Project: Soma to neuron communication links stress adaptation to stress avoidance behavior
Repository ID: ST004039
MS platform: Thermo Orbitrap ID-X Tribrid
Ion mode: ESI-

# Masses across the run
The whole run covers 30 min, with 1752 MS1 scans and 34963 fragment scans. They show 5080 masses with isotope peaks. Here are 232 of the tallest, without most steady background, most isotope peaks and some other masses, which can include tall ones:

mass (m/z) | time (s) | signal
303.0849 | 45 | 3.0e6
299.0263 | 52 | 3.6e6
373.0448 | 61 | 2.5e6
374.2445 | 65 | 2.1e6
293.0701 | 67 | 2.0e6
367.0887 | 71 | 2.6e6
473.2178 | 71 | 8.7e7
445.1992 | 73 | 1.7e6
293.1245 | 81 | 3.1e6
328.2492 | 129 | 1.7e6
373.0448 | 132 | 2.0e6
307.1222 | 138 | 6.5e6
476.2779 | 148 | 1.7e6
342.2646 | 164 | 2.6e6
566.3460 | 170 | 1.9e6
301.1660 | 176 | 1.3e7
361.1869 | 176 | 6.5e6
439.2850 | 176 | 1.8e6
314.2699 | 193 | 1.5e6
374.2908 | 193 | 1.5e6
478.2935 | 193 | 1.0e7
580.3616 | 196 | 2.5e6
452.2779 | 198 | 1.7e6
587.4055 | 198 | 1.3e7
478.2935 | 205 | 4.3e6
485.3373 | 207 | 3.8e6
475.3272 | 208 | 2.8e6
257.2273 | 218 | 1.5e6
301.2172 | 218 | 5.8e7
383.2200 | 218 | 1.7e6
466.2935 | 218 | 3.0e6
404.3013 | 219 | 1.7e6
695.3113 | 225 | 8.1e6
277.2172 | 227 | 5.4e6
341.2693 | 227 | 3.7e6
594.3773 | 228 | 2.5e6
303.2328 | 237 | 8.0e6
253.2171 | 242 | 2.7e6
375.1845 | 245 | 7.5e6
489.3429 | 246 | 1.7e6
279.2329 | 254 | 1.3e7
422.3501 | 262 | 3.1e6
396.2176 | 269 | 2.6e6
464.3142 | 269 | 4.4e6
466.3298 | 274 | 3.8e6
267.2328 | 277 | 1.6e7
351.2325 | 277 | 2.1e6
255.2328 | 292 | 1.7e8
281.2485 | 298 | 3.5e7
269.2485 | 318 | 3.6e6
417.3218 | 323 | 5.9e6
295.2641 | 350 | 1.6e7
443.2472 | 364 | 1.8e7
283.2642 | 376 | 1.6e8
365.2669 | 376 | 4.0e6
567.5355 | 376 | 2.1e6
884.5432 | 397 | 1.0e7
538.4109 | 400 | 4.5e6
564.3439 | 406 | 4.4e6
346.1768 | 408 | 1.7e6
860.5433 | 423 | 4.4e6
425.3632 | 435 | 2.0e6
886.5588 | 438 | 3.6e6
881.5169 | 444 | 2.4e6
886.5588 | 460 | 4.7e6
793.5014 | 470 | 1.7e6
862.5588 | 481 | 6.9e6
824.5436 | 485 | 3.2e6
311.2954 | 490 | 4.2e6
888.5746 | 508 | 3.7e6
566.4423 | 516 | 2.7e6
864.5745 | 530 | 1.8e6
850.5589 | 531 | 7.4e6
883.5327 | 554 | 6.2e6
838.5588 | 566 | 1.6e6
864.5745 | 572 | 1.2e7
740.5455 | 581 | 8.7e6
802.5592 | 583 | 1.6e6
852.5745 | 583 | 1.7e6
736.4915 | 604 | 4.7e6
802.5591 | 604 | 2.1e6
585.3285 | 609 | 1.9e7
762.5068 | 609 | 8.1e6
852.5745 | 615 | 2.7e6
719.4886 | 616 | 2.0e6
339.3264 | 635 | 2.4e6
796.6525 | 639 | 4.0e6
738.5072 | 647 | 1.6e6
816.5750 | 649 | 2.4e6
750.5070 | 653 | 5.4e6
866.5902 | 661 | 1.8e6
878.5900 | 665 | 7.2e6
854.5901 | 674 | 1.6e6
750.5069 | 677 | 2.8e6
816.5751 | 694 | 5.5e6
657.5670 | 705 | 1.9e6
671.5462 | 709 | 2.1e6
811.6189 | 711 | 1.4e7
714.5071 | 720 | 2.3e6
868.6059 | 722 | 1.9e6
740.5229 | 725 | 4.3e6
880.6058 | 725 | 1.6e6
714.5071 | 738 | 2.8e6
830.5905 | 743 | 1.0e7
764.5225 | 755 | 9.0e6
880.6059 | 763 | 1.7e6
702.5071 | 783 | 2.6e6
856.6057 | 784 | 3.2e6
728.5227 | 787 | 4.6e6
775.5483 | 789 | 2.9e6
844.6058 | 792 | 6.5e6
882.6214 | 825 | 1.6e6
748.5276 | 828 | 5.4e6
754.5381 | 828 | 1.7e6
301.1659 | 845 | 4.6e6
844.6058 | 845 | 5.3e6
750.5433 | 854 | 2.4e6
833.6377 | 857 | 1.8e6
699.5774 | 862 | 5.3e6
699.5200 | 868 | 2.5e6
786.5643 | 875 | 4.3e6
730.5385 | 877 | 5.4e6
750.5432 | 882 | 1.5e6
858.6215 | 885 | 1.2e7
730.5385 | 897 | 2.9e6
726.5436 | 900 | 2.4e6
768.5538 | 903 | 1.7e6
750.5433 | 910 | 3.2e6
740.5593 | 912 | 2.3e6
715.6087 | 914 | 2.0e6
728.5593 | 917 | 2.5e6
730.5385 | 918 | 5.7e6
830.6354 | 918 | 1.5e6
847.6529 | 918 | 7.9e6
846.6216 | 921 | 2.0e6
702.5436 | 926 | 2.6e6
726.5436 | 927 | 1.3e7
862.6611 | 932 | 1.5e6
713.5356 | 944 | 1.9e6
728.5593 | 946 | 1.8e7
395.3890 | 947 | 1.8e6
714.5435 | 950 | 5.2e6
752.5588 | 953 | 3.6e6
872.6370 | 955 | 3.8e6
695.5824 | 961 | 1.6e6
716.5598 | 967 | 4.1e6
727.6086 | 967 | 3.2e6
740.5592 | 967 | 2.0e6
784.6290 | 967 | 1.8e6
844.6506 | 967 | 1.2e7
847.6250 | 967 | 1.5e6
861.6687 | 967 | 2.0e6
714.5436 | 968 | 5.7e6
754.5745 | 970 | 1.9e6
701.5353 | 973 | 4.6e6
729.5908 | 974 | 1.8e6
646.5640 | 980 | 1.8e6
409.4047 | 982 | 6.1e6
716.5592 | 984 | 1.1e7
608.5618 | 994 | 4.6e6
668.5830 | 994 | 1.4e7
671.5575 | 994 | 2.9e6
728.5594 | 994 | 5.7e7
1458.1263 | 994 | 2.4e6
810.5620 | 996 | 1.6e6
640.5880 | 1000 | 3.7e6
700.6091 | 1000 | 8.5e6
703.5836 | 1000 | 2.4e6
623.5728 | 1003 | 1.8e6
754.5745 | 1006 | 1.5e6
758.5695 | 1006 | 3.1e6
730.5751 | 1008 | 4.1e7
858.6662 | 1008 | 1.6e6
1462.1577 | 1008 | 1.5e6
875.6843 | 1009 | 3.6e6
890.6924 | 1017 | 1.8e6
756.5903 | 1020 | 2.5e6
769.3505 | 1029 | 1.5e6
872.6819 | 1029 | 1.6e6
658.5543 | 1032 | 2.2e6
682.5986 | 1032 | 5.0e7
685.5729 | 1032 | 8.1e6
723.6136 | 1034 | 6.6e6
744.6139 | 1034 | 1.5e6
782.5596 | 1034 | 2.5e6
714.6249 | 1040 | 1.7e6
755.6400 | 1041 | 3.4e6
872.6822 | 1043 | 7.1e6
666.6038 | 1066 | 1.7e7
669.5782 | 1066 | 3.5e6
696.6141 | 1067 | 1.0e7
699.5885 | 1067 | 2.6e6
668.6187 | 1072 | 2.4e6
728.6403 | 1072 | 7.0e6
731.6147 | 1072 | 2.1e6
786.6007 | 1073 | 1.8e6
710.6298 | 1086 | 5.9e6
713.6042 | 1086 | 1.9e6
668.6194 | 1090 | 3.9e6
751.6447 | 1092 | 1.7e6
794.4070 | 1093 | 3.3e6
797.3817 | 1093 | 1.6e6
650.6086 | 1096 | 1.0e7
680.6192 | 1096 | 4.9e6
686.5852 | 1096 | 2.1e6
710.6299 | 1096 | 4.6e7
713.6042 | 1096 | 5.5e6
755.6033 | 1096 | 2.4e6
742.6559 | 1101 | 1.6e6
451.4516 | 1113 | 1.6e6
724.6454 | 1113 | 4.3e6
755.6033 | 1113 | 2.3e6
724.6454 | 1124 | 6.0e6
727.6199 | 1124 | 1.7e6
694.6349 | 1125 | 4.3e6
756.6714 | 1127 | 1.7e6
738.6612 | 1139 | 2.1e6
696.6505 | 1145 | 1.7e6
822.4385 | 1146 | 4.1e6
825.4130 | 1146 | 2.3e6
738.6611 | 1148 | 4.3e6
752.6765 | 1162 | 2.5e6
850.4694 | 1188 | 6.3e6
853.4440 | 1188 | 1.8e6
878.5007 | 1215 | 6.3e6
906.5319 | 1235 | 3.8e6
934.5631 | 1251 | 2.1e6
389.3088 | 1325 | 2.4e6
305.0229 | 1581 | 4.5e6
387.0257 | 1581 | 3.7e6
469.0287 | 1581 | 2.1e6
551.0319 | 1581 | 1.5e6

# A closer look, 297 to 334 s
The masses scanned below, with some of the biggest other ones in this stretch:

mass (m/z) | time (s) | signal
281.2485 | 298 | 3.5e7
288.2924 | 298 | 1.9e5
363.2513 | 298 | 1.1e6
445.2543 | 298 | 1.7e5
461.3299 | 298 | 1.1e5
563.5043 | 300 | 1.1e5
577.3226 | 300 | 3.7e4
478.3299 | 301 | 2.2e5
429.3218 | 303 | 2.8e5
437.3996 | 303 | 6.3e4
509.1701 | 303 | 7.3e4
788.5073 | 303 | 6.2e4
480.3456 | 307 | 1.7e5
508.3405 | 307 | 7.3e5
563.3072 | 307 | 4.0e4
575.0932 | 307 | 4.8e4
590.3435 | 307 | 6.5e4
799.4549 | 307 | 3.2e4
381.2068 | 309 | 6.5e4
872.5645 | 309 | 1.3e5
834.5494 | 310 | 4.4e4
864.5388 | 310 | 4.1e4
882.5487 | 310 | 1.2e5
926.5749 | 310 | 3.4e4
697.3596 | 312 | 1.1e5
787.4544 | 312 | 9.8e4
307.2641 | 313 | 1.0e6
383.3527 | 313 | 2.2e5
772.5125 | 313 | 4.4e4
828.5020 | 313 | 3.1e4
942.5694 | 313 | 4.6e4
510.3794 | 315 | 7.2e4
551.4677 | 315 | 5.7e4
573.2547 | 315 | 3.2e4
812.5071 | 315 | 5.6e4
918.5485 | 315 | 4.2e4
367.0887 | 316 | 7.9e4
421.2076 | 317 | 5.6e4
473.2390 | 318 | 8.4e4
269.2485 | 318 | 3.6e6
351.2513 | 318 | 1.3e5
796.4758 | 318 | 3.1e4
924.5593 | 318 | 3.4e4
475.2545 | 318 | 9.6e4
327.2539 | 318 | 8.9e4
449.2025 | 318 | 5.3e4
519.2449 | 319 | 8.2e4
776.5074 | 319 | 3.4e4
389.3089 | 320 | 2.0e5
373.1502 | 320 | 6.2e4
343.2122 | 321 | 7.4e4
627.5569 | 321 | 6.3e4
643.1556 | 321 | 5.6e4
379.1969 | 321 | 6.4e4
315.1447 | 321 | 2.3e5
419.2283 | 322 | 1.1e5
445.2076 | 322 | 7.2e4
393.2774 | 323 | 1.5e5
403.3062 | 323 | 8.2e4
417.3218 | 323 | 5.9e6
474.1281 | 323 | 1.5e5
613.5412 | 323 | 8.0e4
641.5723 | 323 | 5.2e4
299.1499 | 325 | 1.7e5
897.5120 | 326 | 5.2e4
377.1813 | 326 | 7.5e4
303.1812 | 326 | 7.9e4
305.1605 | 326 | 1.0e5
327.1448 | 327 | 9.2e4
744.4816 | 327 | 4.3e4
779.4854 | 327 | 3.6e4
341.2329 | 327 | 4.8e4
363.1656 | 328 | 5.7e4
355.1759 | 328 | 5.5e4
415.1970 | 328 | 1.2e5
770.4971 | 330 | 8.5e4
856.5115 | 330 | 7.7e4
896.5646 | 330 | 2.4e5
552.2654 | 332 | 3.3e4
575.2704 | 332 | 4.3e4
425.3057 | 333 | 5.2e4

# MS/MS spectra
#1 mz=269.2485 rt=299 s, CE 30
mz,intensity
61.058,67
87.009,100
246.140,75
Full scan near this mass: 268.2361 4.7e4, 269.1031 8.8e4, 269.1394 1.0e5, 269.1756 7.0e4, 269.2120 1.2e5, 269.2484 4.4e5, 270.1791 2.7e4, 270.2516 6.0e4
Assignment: Ion formula probably C17H33O2-. This scan alone may not settle the call. Some main peaks are unassigned, so the spectrum may be mixed.

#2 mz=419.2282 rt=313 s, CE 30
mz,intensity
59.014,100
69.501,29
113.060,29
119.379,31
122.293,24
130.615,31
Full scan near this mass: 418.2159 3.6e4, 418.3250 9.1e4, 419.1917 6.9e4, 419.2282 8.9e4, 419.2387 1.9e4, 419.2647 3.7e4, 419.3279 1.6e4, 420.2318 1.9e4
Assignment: Ion formula probably C20H35O9-. (p = 0.66) The spectrum may be mixed.
Fragment ions:
59.014 = C2H3O2-
113.060 = C6H9O2-

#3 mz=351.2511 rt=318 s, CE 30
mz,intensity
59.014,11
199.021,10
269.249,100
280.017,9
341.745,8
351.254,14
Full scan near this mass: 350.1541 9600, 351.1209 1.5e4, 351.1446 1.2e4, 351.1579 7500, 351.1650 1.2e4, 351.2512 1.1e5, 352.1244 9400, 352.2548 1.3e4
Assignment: Ion formula C19H36NaO4-; adduct and structure open. This ion alone may not settle the call. (p = 0.94).
Fragment ions:
59.014 = C2H3O2-
269.249 = C17H33O2- loss of C2H3NaO2
351.254 = precursor

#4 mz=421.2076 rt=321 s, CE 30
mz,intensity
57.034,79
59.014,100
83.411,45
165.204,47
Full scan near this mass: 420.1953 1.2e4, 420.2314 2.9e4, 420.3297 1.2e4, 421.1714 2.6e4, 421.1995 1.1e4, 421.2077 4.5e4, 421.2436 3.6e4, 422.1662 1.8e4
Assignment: Ion formula probably C19H33O10-. (p = 0.54) The spectrum may be mixed.
Fragment ions:
57.034 = C3H5O-
59.014 = C2H3O2-

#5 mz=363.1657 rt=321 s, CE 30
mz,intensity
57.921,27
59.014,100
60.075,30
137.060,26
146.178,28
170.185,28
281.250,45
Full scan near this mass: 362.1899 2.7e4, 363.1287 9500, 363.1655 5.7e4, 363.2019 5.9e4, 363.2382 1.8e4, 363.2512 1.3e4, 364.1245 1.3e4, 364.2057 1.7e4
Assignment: Ion formula probably C16H27O9-. This scan alone may not settle the call. Some main peaks are unassigned, so the spectrum may be mixed. The spectrum may be mixed.

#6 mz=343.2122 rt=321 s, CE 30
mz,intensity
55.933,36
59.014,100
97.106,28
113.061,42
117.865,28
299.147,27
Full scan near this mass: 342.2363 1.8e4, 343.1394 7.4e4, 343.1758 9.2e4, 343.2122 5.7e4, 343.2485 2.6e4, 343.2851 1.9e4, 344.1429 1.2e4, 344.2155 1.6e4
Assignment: Ion formula probably C18H31O6-. (p = 0.79) The spectrum may be mixed.
Fragment ions:
59.014 = C2H3O2-
113.061 = C6H9O2-

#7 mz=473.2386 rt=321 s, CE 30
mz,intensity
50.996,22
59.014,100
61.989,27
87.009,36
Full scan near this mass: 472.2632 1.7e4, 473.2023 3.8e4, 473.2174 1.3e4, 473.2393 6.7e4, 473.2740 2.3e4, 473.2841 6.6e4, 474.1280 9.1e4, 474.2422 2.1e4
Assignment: Ion formula probably C23H37O10-. This scan alone may not settle the call. (p = 0.83) The spectrum may be mixed.
Fragment ions:
59.014 = C2H3O2-
87.009 = C3H3O3-

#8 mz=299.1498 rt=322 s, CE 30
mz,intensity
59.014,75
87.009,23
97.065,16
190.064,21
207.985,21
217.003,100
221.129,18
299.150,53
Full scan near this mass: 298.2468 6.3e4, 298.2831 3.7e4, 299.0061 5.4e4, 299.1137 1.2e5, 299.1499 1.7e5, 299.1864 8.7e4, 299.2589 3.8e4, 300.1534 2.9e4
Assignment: Ion formula C15H23O6-; adduct and structure open. This ion alone may not settle the call. The spectrum may be mixed.

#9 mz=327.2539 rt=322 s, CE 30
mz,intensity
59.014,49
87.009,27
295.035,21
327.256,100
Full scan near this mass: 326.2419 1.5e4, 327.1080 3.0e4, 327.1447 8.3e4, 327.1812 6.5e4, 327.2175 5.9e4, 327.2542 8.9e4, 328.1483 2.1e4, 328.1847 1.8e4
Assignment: Ion formula probably C19H35O4-. (p = 0.87) The spectrum may be mixed.
Fragment ions:
59.014 = C2H3O2-
87.009 = C3H3O3-
327.256 = precursor

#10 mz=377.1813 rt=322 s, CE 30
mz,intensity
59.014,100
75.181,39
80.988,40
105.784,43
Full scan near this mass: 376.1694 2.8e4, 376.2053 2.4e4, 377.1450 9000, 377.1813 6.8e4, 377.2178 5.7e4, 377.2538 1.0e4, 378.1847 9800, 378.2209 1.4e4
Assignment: Ion formula probably C17H29O9-. This scan alone may not settle the call. Some main peaks are unassigned, so the spectrum may be mixed. The spectrum may be mixed.

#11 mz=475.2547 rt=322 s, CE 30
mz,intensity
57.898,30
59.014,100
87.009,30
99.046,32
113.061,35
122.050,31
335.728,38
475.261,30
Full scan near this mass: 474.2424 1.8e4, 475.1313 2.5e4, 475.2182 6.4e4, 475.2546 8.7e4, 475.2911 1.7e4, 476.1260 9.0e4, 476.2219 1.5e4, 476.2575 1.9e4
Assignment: Ion formula probably C23H39O10-. This scan alone may not settle the call. (p = 0.75) The spectrum may be mixed.
Fragment ions:
59.014 = C2H3O2-
87.009 = C3H3O3-
99.046 = C5H7O2-
113.061 = C6H9O2-

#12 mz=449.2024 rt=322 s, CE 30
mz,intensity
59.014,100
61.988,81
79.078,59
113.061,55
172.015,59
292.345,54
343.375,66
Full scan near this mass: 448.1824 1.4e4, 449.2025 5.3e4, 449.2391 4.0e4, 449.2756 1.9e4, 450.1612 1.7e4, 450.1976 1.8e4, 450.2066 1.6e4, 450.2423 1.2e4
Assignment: Ion formula C20H33O11-; adduct and structure open. This ion alone may not settle the call. The spectrum may be mixed.

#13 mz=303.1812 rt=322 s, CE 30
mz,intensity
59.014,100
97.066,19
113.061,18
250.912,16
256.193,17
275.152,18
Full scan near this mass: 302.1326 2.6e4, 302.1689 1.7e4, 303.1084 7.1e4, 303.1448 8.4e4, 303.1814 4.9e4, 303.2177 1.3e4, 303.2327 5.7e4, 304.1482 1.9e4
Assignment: Ion formula probably C15H27O6-. (p = 0.65) The spectrum may be mixed.
Fragment ions:
59.014 = C2H3O2-
97.066 = C6H9O-
113.061 = C6H9O2-

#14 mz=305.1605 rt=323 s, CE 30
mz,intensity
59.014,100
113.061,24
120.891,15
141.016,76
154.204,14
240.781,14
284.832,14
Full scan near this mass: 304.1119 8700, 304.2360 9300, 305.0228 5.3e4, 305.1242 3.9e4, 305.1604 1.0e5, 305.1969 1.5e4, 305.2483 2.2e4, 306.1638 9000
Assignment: Ion formula probably C14H25O7-. This ion alone may not settle the call. The spectrum may be mixed.

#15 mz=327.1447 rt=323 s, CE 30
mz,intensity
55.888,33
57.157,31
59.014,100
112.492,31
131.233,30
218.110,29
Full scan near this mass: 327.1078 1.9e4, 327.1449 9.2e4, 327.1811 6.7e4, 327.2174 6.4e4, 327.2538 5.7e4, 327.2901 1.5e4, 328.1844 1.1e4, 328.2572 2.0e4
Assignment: Ion formula probably C16H23O7-. This scan alone may not settle the call. The spectrum may be mixed.

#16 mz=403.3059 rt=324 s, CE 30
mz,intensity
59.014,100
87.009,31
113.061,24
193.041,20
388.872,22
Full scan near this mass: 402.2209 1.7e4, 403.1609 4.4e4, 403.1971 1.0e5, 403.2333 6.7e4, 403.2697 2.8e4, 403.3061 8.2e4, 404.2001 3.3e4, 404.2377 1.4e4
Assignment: Ion formula probably C22H43O6-. (p = 0.89) The spectrum may be mixed.
Fragment ions:
59.014 = C2H3O2-
87.009 = C3H3O3-
113.061 = C6H9O2-

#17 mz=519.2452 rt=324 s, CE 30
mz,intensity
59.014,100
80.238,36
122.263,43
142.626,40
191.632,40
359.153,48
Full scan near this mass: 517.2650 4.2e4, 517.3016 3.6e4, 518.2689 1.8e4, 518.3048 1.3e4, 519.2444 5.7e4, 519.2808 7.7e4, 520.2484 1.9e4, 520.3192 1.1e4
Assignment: Ion formula probably C24H39O12-. This ion alone may not settle the call. Some main peaks are unassigned, so the spectrum may be mixed. The spectrum may be mixed.

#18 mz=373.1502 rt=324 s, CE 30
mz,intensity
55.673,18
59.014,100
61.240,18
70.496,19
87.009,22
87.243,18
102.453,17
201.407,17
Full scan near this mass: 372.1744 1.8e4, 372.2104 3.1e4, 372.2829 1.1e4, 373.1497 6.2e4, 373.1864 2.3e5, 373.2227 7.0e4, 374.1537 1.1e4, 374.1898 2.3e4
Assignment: Ion formula C17H25O9-; adduct and structure open. This scan alone may not settle the call. (p = 0.96) The spectrum may be mixed.
Fragment ions:
59.014 = C2H3O2-
87.009 = C3H3O3-

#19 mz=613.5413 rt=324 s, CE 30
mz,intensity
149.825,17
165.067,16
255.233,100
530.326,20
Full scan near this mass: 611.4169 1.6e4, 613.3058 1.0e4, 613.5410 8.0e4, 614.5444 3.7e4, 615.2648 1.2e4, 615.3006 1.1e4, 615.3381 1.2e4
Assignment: Ion formula probably C37H73O6-.
Fragment ions:
255.233 = C16H31O2-

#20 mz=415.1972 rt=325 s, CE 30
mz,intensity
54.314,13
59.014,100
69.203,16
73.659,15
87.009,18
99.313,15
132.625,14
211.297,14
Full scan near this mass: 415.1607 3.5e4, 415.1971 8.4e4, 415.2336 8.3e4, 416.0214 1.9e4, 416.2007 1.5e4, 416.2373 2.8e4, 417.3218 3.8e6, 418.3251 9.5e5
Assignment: Ion formula C20H31O9-; adduct and structure open. (p = 0.96) The spectrum may be mixed.
Fragment ions:
59.014 = C2H3O2-
87.009 = C3H3O3-

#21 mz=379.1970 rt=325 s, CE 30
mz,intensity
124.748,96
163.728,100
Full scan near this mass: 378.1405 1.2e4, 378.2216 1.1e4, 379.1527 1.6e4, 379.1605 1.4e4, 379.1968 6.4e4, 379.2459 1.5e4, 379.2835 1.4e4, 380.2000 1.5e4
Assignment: Ion formula probably C17H31O9-. This scan alone may not settle the call. Some main peaks are unassigned, so the spectrum may be mixed. The spectrum may be mixed.

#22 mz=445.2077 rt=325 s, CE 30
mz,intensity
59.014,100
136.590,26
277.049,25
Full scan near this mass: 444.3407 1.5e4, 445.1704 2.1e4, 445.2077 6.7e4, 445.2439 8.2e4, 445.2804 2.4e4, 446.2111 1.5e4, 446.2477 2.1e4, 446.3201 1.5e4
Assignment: Ion formula probably C21H33O10-. This ion alone may not settle the call. (p = 0.83) The spectrum may be mixed.
Fragment ions:
59.014 = C2H3O2-

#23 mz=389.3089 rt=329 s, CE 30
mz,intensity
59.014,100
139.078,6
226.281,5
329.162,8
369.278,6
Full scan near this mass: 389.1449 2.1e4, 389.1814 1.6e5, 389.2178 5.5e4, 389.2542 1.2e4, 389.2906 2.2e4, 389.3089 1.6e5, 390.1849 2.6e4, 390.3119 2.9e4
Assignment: Candidate ion formulas, none certain: C22H45O3S- 0.13. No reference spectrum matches. The spectrum may be mixed.

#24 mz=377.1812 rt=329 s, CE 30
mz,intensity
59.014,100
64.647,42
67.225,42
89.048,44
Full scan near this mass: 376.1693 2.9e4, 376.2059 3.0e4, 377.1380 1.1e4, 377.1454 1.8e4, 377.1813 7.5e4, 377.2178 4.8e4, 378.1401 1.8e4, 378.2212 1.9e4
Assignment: Ion formula C17H29O9-; adduct and structure open. This scan alone may not settle the call. Some main peaks are unassigned, so the spectrum may be mixed. The spectrum may be mixed.

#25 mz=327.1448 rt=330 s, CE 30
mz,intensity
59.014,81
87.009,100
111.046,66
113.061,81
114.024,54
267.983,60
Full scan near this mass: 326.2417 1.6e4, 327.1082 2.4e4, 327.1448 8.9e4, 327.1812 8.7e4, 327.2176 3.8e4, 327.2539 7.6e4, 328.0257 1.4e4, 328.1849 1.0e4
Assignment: Ion formula probably C16H23O7-. This scan alone may not settle the call. (p = 0.83) The spectrum may be mixed.
Fragment ions:
59.014 = C2H3O2-
87.009 = C3H3O3-
111.046 = C6H7O2-
113.061 = C6H9O2-

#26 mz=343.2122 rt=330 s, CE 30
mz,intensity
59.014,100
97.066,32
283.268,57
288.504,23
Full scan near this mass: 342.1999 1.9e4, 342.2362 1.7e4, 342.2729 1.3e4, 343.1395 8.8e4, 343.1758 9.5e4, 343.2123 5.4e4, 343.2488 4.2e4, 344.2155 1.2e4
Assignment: Ion formula C18H31O6-; adduct and structure open. (p = 0.91) The spectrum may be mixed.
Fragment ions:
59.014 = C2H3O2-
97.066 = C6H9O-

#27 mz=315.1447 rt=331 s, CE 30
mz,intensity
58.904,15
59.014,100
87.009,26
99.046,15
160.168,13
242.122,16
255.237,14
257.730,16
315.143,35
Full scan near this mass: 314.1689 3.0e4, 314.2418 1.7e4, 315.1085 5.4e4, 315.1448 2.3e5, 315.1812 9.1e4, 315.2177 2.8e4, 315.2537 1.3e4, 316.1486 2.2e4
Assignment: Ion formula probably C15H23O7-. This scan alone may not settle the call. (p = 0.90).
Fragment ions:
59.014 = C2H3O2-
87.009 = C3H3O3-
99.046 = C5H7O2-
315.143 = precursor

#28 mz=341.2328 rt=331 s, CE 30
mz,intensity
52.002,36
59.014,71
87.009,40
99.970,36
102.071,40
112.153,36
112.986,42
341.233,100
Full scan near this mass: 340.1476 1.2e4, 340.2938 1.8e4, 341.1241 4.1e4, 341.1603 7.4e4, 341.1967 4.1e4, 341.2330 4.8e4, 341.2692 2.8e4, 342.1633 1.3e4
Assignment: Ion formula probably C19H33O5-. The spectrum may be mixed.

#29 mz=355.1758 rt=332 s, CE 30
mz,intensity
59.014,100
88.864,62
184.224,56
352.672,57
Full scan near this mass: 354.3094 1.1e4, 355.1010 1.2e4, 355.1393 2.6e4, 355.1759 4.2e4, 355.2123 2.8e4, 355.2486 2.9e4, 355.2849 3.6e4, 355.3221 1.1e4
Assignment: Ion formula probably C18H27O7-. This scan alone may not settle the call. The spectrum may be mixed.

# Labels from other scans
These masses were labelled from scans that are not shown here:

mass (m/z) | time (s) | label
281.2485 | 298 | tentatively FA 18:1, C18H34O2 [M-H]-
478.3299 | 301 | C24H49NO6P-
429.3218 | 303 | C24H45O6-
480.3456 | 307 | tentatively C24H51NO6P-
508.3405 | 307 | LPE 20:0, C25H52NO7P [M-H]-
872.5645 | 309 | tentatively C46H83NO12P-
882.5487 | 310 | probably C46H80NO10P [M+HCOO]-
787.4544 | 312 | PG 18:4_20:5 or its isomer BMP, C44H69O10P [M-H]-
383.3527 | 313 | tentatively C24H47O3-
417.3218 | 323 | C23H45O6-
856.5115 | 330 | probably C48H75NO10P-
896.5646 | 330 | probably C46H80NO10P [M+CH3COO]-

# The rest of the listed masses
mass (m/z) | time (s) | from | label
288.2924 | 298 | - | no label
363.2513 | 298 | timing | probably [M-H+CH3COONa]- of the molecule that gives 281.2485 (tentatively FA 18:1)
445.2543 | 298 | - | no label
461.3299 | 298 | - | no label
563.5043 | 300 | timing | probably [2M-H]- of the molecule that gives 281.2485 (tentatively FA 18:1)
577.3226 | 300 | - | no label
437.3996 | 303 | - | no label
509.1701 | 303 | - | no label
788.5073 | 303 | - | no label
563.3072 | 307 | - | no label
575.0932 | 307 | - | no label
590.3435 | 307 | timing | probably [M-H+CH3COONa]- of the molecule that gives 508.3405 (LPE 20:0)
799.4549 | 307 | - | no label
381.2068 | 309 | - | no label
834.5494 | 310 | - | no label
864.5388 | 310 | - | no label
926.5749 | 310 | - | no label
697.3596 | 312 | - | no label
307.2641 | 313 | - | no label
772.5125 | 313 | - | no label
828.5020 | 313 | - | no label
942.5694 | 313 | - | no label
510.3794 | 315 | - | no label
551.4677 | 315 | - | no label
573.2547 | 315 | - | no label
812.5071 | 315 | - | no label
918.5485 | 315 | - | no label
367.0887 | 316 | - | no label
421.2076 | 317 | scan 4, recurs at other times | tentatively C19H33O10- (the spectrum may be mixed) (perhaps background, or a peak's tail)
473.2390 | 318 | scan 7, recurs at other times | tentatively C23H37O10- (the spectrum may be mixed) (perhaps background, or a peak's tail)
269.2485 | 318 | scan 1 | tentatively C17H33O2- (the spectrum may be mixed)
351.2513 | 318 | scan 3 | probably C19H36NaO4-
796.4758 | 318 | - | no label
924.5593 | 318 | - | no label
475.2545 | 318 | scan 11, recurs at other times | tentatively C23H39O10- (the spectrum may be mixed) (perhaps background, or a peak's tail)
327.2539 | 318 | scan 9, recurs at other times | tentatively C19H35O4- (the spectrum may be mixed) (perhaps background, or a peak's tail)
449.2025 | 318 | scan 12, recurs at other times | probably C20H33O11- (the spectrum may be mixed) (perhaps background, or a peak's tail)
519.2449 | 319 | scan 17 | tentatively C24H39O12- (the spectrum may be mixed)
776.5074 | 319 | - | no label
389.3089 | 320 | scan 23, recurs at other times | no label (perhaps background, or a peak's tail)
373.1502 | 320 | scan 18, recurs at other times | probably C17H25O9- (the spectrum may be mixed) (perhaps background, or a peak's tail)
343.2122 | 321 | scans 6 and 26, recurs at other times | tentatively C18H31O6- (the spectrum may be mixed) (perhaps background, or a peak's tail)
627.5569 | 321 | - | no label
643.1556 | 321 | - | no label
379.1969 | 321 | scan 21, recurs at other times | tentatively C17H31O9- (the spectrum may be mixed) (perhaps background, or a peak's tail)
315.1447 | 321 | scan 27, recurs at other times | tentatively C15H23O7- (perhaps background, or a peak's tail)
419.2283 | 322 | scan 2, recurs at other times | tentatively C20H35O9- (the spectrum may be mixed) (perhaps background, or a peak's tail)
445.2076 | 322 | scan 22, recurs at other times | tentatively C21H33O10- (the spectrum may be mixed) (perhaps background, or a peak's tail)
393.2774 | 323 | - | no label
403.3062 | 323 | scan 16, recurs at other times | tentatively C22H43O6- (the spectrum may be mixed) (perhaps background, or a peak's tail)
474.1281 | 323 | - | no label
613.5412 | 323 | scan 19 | tentatively C37H73O6-
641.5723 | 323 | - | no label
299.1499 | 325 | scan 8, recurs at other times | probably C15H23O6- (the spectrum may be mixed) (perhaps background, or a peak's tail)
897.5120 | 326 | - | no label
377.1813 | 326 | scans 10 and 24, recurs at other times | tentatively C17H29O9- (the spectrum may be mixed) (perhaps background, or a peak's tail)
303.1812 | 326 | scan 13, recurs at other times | tentatively C15H27O6- (the spectrum may be mixed) (perhaps background, or a peak's tail)
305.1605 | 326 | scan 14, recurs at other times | tentatively C14H25O7- (the spectrum may be mixed) (perhaps background, or a peak's tail)
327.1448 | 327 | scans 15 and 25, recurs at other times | tentatively C16H23O7- (the spectrum may be mixed) (perhaps background, or a peak's tail)
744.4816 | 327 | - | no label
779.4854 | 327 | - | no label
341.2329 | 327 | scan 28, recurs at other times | tentatively C19H33O5- (the spectrum may be mixed) (perhaps background, or a peak's tail)
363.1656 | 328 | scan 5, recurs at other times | tentatively C16H27O9- (the spectrum may be mixed) (perhaps background, or a peak's tail)
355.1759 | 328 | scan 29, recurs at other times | tentatively C18H27O7- (the spectrum may be mixed) (perhaps background, or a peak's tail)
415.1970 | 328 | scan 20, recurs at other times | C20H31O9- (the spectrum may be mixed) (perhaps background, or a peak's tail)
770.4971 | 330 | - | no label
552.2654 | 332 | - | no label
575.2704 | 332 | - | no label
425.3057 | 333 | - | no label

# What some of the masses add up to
- At 298 s, 3 masses probably come from one molecule, tentatively FA 18:1 (C18H34O2): 281.2485 [M-H]-, 363.2513 [M-H+CH3COONa]- and 563.5043 [2M-H]-.
- At 307 s, 2 masses probably come from one molecule, LPE 20:0 (C25H52NO7P): 508.3405 [M-H]- and 590.3435 [M-H+CH3COONa]-.